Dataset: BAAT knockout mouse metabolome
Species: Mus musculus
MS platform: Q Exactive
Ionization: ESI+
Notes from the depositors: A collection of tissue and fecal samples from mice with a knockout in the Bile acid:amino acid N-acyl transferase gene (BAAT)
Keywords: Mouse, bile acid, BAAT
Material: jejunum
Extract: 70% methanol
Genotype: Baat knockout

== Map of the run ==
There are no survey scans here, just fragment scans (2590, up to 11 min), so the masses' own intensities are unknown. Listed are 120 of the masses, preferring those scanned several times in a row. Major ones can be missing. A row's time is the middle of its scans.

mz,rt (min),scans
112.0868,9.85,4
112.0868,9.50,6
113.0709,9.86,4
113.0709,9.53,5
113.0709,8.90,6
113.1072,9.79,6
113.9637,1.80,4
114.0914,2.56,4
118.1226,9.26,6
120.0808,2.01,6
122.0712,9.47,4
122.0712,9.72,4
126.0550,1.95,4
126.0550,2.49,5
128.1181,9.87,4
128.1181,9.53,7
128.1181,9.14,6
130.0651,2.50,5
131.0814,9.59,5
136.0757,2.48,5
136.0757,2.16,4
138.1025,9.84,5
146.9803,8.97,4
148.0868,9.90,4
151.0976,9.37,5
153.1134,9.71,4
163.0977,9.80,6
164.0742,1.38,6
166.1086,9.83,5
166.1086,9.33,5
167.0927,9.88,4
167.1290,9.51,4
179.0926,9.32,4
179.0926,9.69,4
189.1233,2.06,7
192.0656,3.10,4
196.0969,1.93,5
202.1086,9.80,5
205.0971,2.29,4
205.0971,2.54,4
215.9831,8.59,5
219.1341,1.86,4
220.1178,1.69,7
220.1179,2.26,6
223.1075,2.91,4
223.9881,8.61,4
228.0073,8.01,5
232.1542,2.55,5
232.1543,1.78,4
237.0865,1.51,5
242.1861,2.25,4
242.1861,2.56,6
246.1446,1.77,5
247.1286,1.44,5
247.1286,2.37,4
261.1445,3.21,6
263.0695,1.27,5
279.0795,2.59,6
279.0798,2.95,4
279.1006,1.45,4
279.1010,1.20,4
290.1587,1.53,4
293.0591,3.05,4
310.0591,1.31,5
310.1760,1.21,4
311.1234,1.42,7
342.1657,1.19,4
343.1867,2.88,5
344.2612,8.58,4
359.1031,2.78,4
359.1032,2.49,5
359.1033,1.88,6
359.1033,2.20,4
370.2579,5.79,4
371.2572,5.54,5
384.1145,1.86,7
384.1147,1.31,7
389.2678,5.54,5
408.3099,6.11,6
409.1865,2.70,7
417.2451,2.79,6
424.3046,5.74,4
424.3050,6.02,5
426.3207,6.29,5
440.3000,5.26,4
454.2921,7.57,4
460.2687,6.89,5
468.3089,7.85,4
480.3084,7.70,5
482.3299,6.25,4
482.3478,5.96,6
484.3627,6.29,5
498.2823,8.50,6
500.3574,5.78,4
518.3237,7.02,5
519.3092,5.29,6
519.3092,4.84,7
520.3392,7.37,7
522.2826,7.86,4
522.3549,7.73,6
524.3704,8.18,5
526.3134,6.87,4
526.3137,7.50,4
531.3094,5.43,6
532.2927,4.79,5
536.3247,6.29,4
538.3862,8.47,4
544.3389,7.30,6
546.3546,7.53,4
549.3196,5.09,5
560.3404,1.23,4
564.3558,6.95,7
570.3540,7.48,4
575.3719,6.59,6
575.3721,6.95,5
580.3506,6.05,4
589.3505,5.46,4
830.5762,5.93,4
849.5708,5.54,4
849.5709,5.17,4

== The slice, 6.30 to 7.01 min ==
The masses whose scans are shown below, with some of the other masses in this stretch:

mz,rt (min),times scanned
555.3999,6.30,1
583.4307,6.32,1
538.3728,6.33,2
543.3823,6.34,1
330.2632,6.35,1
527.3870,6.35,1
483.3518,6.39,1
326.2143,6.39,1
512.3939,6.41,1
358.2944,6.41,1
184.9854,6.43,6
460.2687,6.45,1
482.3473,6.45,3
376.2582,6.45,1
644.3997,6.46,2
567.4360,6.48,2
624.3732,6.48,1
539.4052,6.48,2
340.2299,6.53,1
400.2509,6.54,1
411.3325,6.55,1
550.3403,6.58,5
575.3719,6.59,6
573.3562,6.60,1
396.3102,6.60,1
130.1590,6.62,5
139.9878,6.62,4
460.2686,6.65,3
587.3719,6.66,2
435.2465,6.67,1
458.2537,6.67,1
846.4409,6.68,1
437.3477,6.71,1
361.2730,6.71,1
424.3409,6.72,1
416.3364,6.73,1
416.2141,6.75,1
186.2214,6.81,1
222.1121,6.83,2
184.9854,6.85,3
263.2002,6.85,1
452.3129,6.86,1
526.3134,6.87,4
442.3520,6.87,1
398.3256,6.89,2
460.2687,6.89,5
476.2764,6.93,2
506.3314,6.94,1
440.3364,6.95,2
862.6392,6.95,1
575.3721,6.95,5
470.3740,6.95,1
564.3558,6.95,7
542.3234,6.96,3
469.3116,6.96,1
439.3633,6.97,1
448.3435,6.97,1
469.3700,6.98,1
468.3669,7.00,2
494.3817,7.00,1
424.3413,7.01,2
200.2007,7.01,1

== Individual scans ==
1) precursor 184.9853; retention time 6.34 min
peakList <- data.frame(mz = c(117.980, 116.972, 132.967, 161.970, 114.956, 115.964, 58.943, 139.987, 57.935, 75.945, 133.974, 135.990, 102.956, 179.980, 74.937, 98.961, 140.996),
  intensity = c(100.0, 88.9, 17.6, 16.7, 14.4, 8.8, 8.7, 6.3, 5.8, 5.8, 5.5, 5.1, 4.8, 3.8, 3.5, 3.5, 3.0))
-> Likely inorganic or metal-containing ion.

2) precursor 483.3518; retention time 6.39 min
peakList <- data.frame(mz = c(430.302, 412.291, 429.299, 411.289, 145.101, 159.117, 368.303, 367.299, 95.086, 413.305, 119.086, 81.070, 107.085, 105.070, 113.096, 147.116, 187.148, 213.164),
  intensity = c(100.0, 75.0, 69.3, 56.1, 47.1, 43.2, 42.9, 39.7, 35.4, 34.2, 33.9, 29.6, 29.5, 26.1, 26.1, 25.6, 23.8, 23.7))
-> Likely formula C27H44O6 ([M+NH4]+, ion C27H48NO6+). Likely class: Steroids and steroid derivatives. The selected precursor is its M+1 isotope peak.

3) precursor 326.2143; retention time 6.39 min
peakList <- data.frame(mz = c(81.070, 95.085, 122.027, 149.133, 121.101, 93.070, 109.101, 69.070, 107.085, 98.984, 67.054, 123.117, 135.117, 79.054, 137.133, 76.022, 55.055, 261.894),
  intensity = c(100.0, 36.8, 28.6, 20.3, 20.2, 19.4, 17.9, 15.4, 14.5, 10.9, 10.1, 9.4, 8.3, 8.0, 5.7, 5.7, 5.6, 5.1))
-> [M+H]+ of C18H31NO2S, probably S-farnesylcysteine, CC(C)=CCCC(C)=CCCC(C)=CCSCC(N)C(=O)O. Likely class: Prenol lipids.
Annotated peaks: 55.055 = C4H7+ (*C=C(C)C) | 67.054 = C5H7+ | 69.070 = C5H9+ (*CC=C(C)C) | 76.022 = C2H6NS+ | 79.054 = C6H7+ | 81.070 = C6H9+ | 93.070 = C7H9+ | 95.085 = C7H11+ | 107.085 = C8H11+ | 109.101 = C8H13+ | 121.101 = C9H13+ | 122.027 = C3H8NO2S+ | 123.117 = C9H15+ (*C=C(C)CCC=C(C)C) | 135.117 = C10H15+ | 137.133 = C10H17+ (*CC=C(C)CCC=C(C)C) | 149.133 = C11H17+
Chance of each structure for C18H31NO2S [M+H]+: S-farnesylcysteine, CC(C)=CCCC(C)=CCCC(C)=CCSCC(N)C(=O)O (70%) | CC(C)=CCCC(C)=CCCC(C)=CCNC(CS)C(=O)O (8%) | other (22%)

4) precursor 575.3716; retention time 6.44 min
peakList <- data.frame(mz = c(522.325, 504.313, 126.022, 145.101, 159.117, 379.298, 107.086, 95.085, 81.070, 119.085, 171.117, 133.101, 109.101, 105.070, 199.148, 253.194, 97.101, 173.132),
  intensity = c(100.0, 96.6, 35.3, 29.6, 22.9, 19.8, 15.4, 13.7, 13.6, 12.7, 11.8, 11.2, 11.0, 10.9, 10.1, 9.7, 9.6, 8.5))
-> Tentatively CC(CCCC(C)C1CCC2C3C(O)CC4CC(O)CCC4(C)C3CC(O)C12C)C(=O)NCCS(=O)(=O)O or a related isomer (C29H51NO7S, [M+NH4]+). Likely class: Steroids and steroid derivatives.
Annotated peaks: 81.070 = C6H9+ | 95.085 = C7H11+ | 97.101 = C7H13+ | 105.070 = C8H9+ | 107.086 = C8H11+ | 109.101 = C8H13+ | 119.085 = C9H11+ | 126.022 = C2H8NO3S+ | 133.101 = C10H13+ | 145.101 = C11H13+ | 159.117 = C12H15+ | 171.117 = C13H15+ | 173.132 = C13H17+ | 199.148 = C15H19+ | 253.194 = C19H25+ | 504.313 = C29H46NO4S+ | 522.325 = C29H48NO5S+ loss of 2 H2O + NH3
Chance of each structure for C29H51NO7S [M+NH4]+: CC(CCCC(C)C1CCC2C3C(O)CC4CC(O)CCC4(C)C3CC(O)C12C)C(=O)NCCS(=O)(=O)O (27%) | CC(CCCC(C)C1CCC2C3C(O)CC4CC(O)CC(O)C4(C)C3CCC12C)C(=O)NCCS(=O)(=O)O (3%) | other (70%)

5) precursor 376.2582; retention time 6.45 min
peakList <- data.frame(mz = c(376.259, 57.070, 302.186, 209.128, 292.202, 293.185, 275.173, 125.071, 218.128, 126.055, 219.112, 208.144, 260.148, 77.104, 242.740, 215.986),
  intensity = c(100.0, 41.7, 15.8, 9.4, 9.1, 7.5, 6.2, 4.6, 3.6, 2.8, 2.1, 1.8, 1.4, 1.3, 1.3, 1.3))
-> [M+H]+ of C21H33N3O3, probably CC(C)(C)C(=O)Nc1cc(NC(=O)C(C)(C)C)cc(NC(=O)C(C)(C)C)c1. Likely class: Benzene and substituted derivatives.
Annotated peaks: 57.070 = C4H9+ (*C(C)(C)C) | 125.071 = C6H9N2O+ | 126.055 = C6H8NO2+ | 208.144 = C11H18N3O+ | 209.128 = C11H17N2O2+ | 218.128 = C12H16N3O+ | 219.112 = C12H15N2O2+ | 292.202 = C16H26N3O2+ (*Nc1cc(NC(=O)C(C)(C)C)cc(NC(=O)C(C)(C)C)c1) | 293.185 = C16H25N2O3+ loss of C5H9N | 302.186 = C17H24N3O2+ loss of C4H10O | 376.259 = C21H34N3O3+ precursor
Chance of each structure for C21H33N3O3 [M+H]+: CC(C)(C)C(=O)Nc1cc(NC(=O)C(C)(C)C)cc(NC(=O)C(C)(C)C)c1 (75%) | other (25%)

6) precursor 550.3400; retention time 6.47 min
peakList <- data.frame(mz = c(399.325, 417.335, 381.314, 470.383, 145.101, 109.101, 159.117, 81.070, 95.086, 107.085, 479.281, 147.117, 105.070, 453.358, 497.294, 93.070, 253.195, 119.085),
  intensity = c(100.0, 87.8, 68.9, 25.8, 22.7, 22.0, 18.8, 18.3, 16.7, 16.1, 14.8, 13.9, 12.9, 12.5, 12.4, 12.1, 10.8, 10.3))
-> Ion formula C27H52NO8S+; adduct and structure open.

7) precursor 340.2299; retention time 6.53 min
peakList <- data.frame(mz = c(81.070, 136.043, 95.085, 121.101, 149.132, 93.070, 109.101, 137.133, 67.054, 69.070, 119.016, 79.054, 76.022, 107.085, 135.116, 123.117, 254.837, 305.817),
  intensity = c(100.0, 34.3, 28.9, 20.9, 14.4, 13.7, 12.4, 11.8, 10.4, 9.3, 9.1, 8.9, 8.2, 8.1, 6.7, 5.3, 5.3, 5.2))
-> [M+H]+ of C19H33NO2S, probably S-[(2E,6E)-farnesyl]-cysteine methyl ester, COC(=O)C(N)CSCC=C(C)CCC=C(C)CCC=C(C)C. Likely class: Prenol lipids.
Annotated peaks: 67.054 = C5H7+ | 69.070 = C5H9+ (*CC=C(C)C) | 76.022 = C2H6NS+ | 79.054 = C6H7+ | 81.070 = C6H9+ | 93.070 = C7H9+ | 95.085 = C7H11+ | 107.085 = C8H11+ | 109.101 = C8H13+ | 119.016 = C4H7O2S+ | 121.101 = C9H13+ | 123.117 = C9H15+ (*C=C(C)CCC=C(C)C) | 135.116 = C10H15+ | 136.043 = C4H10NO2S+ (*SCC(N)C(=O)OC) | 137.133 = C10H17+ (*CC=C(C)CCC=C(C)C) | 149.132 = C11H17+
Chance of each structure for C19H33NO2S [M+H]+: S-[(2E,6E)-farnesyl]-cysteine methyl ester, COC(=O)C(N)CSCC=C(C)CCC=C(C)CCC=C(C)C (77%) | other (23%)

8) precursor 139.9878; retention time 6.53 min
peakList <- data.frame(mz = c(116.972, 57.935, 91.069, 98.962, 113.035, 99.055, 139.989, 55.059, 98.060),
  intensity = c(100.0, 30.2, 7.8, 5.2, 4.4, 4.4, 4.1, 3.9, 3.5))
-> Likely inorganic or metal-containing ion. This scan alone may not settle the call.

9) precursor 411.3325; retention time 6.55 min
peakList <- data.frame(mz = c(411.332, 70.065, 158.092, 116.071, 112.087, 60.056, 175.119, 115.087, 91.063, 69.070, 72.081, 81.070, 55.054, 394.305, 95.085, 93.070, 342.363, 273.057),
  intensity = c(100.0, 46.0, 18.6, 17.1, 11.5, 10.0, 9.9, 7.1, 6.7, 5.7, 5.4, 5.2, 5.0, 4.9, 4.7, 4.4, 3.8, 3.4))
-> A weak lead: FA 16:1 amide of arginine, C22H42N4O3, [M+H]+.
Annotated peaks: 55.054 = C4H7+ | 69.070 = C5H9+ | 70.065 = C4H8N+ | 72.081 = C4H10N+ | 81.070 = C6H9+ | 93.070 = C7H9+ | 95.085 = C7H11+ | 112.087 = C5H10N3+ | 115.087 = C5H11N2O+ | 116.071 = C5H10NO2+ | 158.092 = C6H12N3O2+ | 175.119 = C6H15N4O2+ | 394.305 = C22H40N3O3+ loss of NH3 | 411.332 = C22H43N4O3+ precursor

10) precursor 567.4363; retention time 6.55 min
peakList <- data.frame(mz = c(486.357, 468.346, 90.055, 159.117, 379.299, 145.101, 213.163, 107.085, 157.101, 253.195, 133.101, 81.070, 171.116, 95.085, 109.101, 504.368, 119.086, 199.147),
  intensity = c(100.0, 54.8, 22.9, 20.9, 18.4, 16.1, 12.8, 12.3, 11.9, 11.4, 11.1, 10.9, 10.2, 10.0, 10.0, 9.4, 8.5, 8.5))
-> Tentative composition C32H59N2O6+.
Annotated peaks: 81.070 = C6H9+ | 90.055 = C3H8NO2+ | 95.085 = C7H11+ | 107.085 = C8H11+ | 109.101 = C8H13+ | 119.086 = C9H11+ | 133.101 = C10H13+ | 145.101 = C11H13+ | 157.101 = C12H13+ | 159.117 = C12H15+ | 171.116 = C13H15+ | 213.163 = C16H21+ | 253.195 = C19H25+ | 468.346 = C30H46NO3+ | 486.357 = C30H48NO4+ | 504.368 = C30H50NO5+

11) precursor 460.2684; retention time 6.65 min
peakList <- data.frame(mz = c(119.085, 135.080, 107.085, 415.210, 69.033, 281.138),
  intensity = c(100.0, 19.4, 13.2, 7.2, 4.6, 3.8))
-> Tentative composition C26H38NO6+. This scan alone may not settle the call.
Annotated peaks: 69.033 = C4H5O+ | 107.085 = C8H11+ | 119.085 = C9H11+ | 135.080 = C9H11O+ | 415.210 = C24H31O6+ loss of C2H7N

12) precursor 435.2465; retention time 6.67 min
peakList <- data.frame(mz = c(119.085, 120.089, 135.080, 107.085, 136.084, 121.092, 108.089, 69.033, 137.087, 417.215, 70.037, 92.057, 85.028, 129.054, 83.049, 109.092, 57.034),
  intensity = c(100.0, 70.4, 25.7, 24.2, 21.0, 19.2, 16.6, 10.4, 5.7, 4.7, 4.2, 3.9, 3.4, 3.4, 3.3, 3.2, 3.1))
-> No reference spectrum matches. Tentative formulas, best first: C23H35N2O6+, score 0.13. Fragments with one fitting formula: 135.080 C9H11O+, 119.085 C9H11+, 107.085 C8H11+, 69.033 C4H5O+.

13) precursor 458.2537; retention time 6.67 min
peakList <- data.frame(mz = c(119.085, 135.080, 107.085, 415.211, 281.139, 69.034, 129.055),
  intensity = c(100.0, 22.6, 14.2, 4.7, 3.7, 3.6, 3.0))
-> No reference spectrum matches. Tentative formulas, best first: C26H36NO6+, score 0.83. Under C26H36NO6+: assigned product ions: 415.211 C24H31O6+, 135.080 C9H11O+, 119.085 C9H11+, 107.085 C8H11+.

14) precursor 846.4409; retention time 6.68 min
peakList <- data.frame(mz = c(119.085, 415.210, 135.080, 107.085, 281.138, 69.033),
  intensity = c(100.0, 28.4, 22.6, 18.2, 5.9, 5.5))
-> Tentative composition C48H64NO12+. Another ion of the same compound would help confirm this.
Annotated peaks: 69.033 = C4H5O+ | 107.085 = C8H11+ | 119.085 = C9H11+ | 135.080 = C9H11O+ | 281.138 = C15H21O5+ | 415.210 = C24H31O6+

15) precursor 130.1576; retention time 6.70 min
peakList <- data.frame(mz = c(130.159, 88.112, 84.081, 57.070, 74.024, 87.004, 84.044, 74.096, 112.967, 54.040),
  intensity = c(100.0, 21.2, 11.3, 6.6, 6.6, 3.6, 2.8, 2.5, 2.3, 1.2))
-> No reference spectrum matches. No formula scored well. Fragments with one fitting formula: 88.112 C5H14N+, 74.096 C4H12N+, 57.070 C4H9+.

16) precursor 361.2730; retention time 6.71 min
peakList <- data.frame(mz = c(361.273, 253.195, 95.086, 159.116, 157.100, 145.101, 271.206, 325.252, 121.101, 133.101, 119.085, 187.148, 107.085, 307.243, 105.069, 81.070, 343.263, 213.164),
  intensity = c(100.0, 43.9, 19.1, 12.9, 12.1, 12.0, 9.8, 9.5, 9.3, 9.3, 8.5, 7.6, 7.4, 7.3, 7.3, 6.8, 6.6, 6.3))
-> Ion formula C23H37O3+; adduct and structure open. Likely class: Steroids and steroid derivatives.
Annotated peaks: 81.070 = C6H9+ | 95.086 = C7H11+ | 105.069 = C8H9+ | 107.085 = C8H11+ | 119.085 = C9H11+ | 121.101 = C9H13+ | 133.101 = C10H13+ | 145.101 = C11H13+ | 157.100 = C12H13+ | 159.116 = C12H15+ | 187.148 = C14H19+ | 213.164 = C16H21+ | 271.206 = C19H27O+ loss of C4H10O2 | 307.243 = C23H31+ loss of 3 H2O | 325.252 = C23H33O+ loss of 2 H2O | 343.263 = C23H35O2+ loss of H2O | 361.273 = C23H37O3+ precursor

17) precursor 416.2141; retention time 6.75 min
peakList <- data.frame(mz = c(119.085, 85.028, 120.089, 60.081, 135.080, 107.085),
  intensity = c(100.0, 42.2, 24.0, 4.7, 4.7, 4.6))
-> Tentative composition C24H31O6+. The selected precursor is its M+1 isotope peak.

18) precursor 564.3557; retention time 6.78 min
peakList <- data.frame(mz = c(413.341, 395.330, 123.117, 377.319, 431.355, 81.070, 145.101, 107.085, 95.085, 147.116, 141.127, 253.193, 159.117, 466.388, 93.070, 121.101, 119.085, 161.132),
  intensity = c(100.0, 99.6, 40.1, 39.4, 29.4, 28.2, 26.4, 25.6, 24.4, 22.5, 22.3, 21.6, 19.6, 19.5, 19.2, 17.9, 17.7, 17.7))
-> Likely formula C28H50O8S ([M+NH4]+, ion C28H54NO8S+). Likely class: Steroids and steroid derivatives.
Annotated peaks: 81.070 = C6H9+ | 93.070 = C7H9+ | 95.085 = C7H11+ | 107.085 = C8H11+ | 119.085 = C9H11+ | 121.101 = C9H13+ | 123.117 = C9H15+ | 141.127 = C9H17O+ | 145.101 = C11H13+ | 147.116 = C11H15+ | 159.117 = C12H15+ | 161.132 = C12H17+ | 431.355 = C25H51O3S+ | 466.388 = C28H52NO4+ loss of H2O4S
Chance of each structure for C28H50O8S [M+NH4]+: CC(CCC(C)(O)C(C)(C)OS(=O)(=O)O)C1CCC2C3C(O)CC4CC(O)CCC4(C)C3CC(O)C12C (in silico) (13%) | other (87%)

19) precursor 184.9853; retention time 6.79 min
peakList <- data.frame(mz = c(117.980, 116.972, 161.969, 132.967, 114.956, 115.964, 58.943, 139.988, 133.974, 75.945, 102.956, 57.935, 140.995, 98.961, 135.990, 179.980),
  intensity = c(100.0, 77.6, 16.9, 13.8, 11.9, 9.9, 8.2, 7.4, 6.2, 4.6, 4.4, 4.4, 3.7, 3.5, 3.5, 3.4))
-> Likely inorganic or metal-containing ion.

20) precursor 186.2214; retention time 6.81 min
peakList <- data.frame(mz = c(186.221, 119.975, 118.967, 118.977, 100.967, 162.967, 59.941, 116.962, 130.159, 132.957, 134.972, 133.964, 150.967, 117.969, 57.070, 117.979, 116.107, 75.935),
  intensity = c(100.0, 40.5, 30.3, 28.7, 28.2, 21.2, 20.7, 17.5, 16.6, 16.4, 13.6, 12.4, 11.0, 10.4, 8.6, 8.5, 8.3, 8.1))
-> Ion formula C12H28N+; adduct and structure open. Some main peaks are unassigned, so the spectrum may be mixed.

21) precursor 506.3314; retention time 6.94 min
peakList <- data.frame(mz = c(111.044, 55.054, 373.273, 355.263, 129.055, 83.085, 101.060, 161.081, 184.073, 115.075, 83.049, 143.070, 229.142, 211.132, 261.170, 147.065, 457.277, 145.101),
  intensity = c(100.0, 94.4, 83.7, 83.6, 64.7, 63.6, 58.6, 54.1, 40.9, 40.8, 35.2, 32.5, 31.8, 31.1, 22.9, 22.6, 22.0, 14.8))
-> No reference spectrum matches. Tentative formulas, best first: C25H48NO9+, score 0.78. Under C25H48NO9+: assigned product ions: 373.273 C24H37O3+, 355.263 C24H35O2+, 261.170 C13H25O5+, 229.142 C12H21O4+, 211.132 C12H19O3+, 161.081 C7H13O4+, 147.065 C6H11O4+, 145.101 C11H13+, 143.070 C7H11O3+, 129.055 C6H9O3+, 115.075 C6H11O2+, 111.044 C6H7O2+, 101.060 C5H9O2+, 83.085 C6H11+, 83.049 C5H7O+, 55.054 C4H7+.

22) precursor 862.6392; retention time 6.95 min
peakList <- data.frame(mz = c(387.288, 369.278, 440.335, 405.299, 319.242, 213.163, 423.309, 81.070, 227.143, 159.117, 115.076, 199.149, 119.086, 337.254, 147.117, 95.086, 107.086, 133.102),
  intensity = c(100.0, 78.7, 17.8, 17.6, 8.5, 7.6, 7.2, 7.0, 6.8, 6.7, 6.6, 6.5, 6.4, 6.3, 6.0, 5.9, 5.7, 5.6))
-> Tentatively Cholic Acid, Methyl Ester, COC(=O)CCC(C)C1CCC2C3C(O)CC4CC(O)CCC4(C)C3CC(O)C12C or a related isomer (C25H42O5, [2M+NH4]+). Likely class: Steroids and steroid derivatives. Another ion of the same compound would help confirm this.
Annotated peaks: 81.070 = C6H9+ | 95.086 = C7H11+ | 107.086 = C8H11+ | 115.076 = C6H11O2+ | 119.086 = C9H11+ | 133.102 = C10H13+ | 147.117 = C11H15+ | 159.117 = C12H15+ | 199.149 = C15H19+ | 213.163 = C16H21+ | 227.143 = C16H19O+ | 319.242 = C24H31+ | 337.254 = C24H33O+ | 369.278 = C25H37O2+ | 387.288 = C25H39O3+ | 405.299 = C25H41O4+ | 423.309 = C25H43O5+ | 440.335 = C25H46NO5+

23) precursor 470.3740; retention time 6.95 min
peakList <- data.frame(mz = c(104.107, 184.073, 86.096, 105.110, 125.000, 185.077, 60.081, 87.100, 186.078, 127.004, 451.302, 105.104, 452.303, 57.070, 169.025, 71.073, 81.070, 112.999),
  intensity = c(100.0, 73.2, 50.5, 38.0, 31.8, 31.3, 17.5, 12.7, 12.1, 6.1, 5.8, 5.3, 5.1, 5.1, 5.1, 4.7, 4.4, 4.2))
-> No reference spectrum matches. No formula scored well. Fragments with one fitting formula: 104.107 C5H14NO+, 86.096 C5H12N+, 60.081 C3H10N+, 57.070 C4H9+.

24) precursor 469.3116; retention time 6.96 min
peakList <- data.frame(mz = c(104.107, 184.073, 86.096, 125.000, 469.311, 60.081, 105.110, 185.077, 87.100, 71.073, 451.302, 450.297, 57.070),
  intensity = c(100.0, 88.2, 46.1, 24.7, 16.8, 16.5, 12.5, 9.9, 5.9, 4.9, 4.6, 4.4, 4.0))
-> Tentative composition C22H47NO7P+. The selected precursor is its M+1 isotope peak.

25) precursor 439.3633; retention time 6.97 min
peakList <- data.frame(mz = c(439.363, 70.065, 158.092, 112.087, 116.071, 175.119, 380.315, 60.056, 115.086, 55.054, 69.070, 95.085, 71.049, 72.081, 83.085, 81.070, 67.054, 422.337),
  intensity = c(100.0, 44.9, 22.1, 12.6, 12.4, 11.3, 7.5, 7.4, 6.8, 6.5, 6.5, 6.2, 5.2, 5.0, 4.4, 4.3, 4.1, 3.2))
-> A weak lead: FA 18:1 amide of arginine, C24H46N4O3, [M+H]+.
Annotated peaks: 55.054 = C4H7+ | 67.054 = C5H7+ | 69.070 = C5H9+ | 70.065 = C4H8N+ | 71.049 = C4H7O+ | 72.081 = C4H10N+ | 81.070 = C6H9+ | 83.085 = C6H11+ | 95.085 = C7H11+ | 112.087 = C5H10N3+ | 115.086 = C5H11N2O+ | 116.071 = C5H10NO2+ | 158.092 = C6H12N3O2+ | 175.119 = C6H15N4O2+ | 380.315 = C23H42NO3+ loss of CH5N3 | 422.337 = C24H44N3O3+ loss of NH3 | 439.363 = C24H47N4O3+ precursor

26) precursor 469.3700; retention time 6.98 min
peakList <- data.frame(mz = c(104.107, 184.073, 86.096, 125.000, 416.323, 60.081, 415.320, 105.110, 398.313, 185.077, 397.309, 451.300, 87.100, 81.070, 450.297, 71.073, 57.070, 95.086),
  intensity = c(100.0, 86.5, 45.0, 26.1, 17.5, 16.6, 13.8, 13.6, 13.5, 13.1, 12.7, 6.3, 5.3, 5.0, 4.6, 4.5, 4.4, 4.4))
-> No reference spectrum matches. No formula scored well. Fragments with one fitting formula: 104.107 C5H14NO+, 86.096 C5H12N+, 60.081 C3H10N+.

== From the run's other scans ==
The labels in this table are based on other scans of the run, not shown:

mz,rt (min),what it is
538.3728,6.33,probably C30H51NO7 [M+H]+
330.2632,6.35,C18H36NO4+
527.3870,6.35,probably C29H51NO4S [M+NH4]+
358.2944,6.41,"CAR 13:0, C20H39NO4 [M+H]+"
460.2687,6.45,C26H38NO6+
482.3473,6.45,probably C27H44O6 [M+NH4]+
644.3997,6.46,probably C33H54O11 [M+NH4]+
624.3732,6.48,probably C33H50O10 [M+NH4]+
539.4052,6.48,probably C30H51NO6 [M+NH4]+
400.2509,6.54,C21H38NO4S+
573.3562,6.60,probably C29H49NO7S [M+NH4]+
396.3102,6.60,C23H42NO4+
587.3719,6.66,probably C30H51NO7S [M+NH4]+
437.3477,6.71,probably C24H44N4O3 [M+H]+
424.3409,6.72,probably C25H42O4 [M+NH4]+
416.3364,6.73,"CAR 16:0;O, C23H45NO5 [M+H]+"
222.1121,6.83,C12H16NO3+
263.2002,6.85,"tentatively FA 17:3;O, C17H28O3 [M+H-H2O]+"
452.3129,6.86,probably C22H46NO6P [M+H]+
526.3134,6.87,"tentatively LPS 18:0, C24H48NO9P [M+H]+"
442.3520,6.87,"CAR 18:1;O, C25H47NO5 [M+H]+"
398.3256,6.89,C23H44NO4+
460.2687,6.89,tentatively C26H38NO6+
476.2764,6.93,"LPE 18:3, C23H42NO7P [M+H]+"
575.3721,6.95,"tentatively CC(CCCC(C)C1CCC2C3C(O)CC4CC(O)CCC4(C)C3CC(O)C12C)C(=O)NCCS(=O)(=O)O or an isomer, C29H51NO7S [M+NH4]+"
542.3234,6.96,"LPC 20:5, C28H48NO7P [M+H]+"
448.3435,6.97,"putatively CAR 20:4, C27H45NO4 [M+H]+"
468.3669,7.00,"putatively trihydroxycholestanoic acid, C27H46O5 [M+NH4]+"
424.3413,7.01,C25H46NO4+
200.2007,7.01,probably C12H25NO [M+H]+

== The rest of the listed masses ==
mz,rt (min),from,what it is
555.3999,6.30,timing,probably [M+NH4]+ of the molecule that gives 538.3728 (C30H51NO7)
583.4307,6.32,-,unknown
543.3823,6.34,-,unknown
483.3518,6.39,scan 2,perhaps an isotope peak of C27H48NO6+
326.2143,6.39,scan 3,"likely S-farnesylcysteine, C18H31NO2S [M+H]+"
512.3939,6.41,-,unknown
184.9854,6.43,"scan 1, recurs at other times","probably an inorganic or metal-containing ion (perhaps background, or a peak's tail)"
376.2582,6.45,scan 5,"likely CC(C)(C)C(=O)Nc1cc(NC(=O)C(C)(C)C)cc(NC(=O)C(C)(C)C)c1, C21H33N3O3 [M+H]+, usually a lab contaminant"
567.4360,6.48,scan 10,tentatively C32H59N2O6+
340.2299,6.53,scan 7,"likely S-[(2E,6E)-farnesyl]-cysteine methyl ester, C19H33NO2S [M+H]+"
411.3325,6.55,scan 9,"tentatively FA 16:1 amide of arginine, C22H42N4O3 [M+H]+"
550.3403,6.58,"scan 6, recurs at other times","probably C27H52NO8S+ (perhaps background, or a peak's tail)"
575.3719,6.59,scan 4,"tentatively CC(CCCC(C)C1CCC2C3C(O)CC4CC(O)CCC4(C)C3CC(O)C12C)C(=O)NCCS(=O)(=O)O or an isomer, C29H51NO7S [M+NH4]+"
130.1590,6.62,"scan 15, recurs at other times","unknown (perhaps background, or a peak's tail)"
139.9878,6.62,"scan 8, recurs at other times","probably an inorganic or metal-containing ion (perhaps background, or a peak's tail)"
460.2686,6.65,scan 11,tentatively C26H38NO6+
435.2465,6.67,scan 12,unknown
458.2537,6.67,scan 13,unknown
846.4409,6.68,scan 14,tentatively C48H64NO12+
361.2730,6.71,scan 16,C23H37O3+
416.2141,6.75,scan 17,perhaps an isotope peak of C24H31O6+
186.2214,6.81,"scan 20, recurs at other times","probably C12H28N+ (the spectrum may be mixed) (perhaps background, or a peak's tail)"
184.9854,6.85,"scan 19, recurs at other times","probably an inorganic or metal-containing ion (perhaps background, or a peak's tail)"
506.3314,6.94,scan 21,unknown
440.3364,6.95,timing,"probably [M+NH4]+ of the molecule that gives 862.6392 (tentatively Cholic Acid, Methyl Ester or an isomer)"
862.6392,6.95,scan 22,"tentatively Cholic Acid, Methyl Ester or an isomer, C25H42O5 [2M+NH4]+"
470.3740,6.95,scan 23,unknown
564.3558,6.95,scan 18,probably C28H50O8S [M+NH4]+
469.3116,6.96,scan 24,perhaps an isotope peak of C22H47NO7P+
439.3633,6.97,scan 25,"tentatively FA 18:1 amide of arginine, C24H46N4O3 [M+H]+"
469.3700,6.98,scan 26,unknown
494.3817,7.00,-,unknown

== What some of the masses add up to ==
- At 6.33 min, 2 masses probably come from one molecule, C30H51NO7: 538.3728 [M+H]+ and 555.3999 [M+NH4]+.
- At 6.95 min, 2 masses probably come from one molecule, tentatively Cholic Acid, Methyl Ester or an isomer (C25H42O5): 862.6392 [2M+NH4]+ and 440.3364 [M+NH4]+.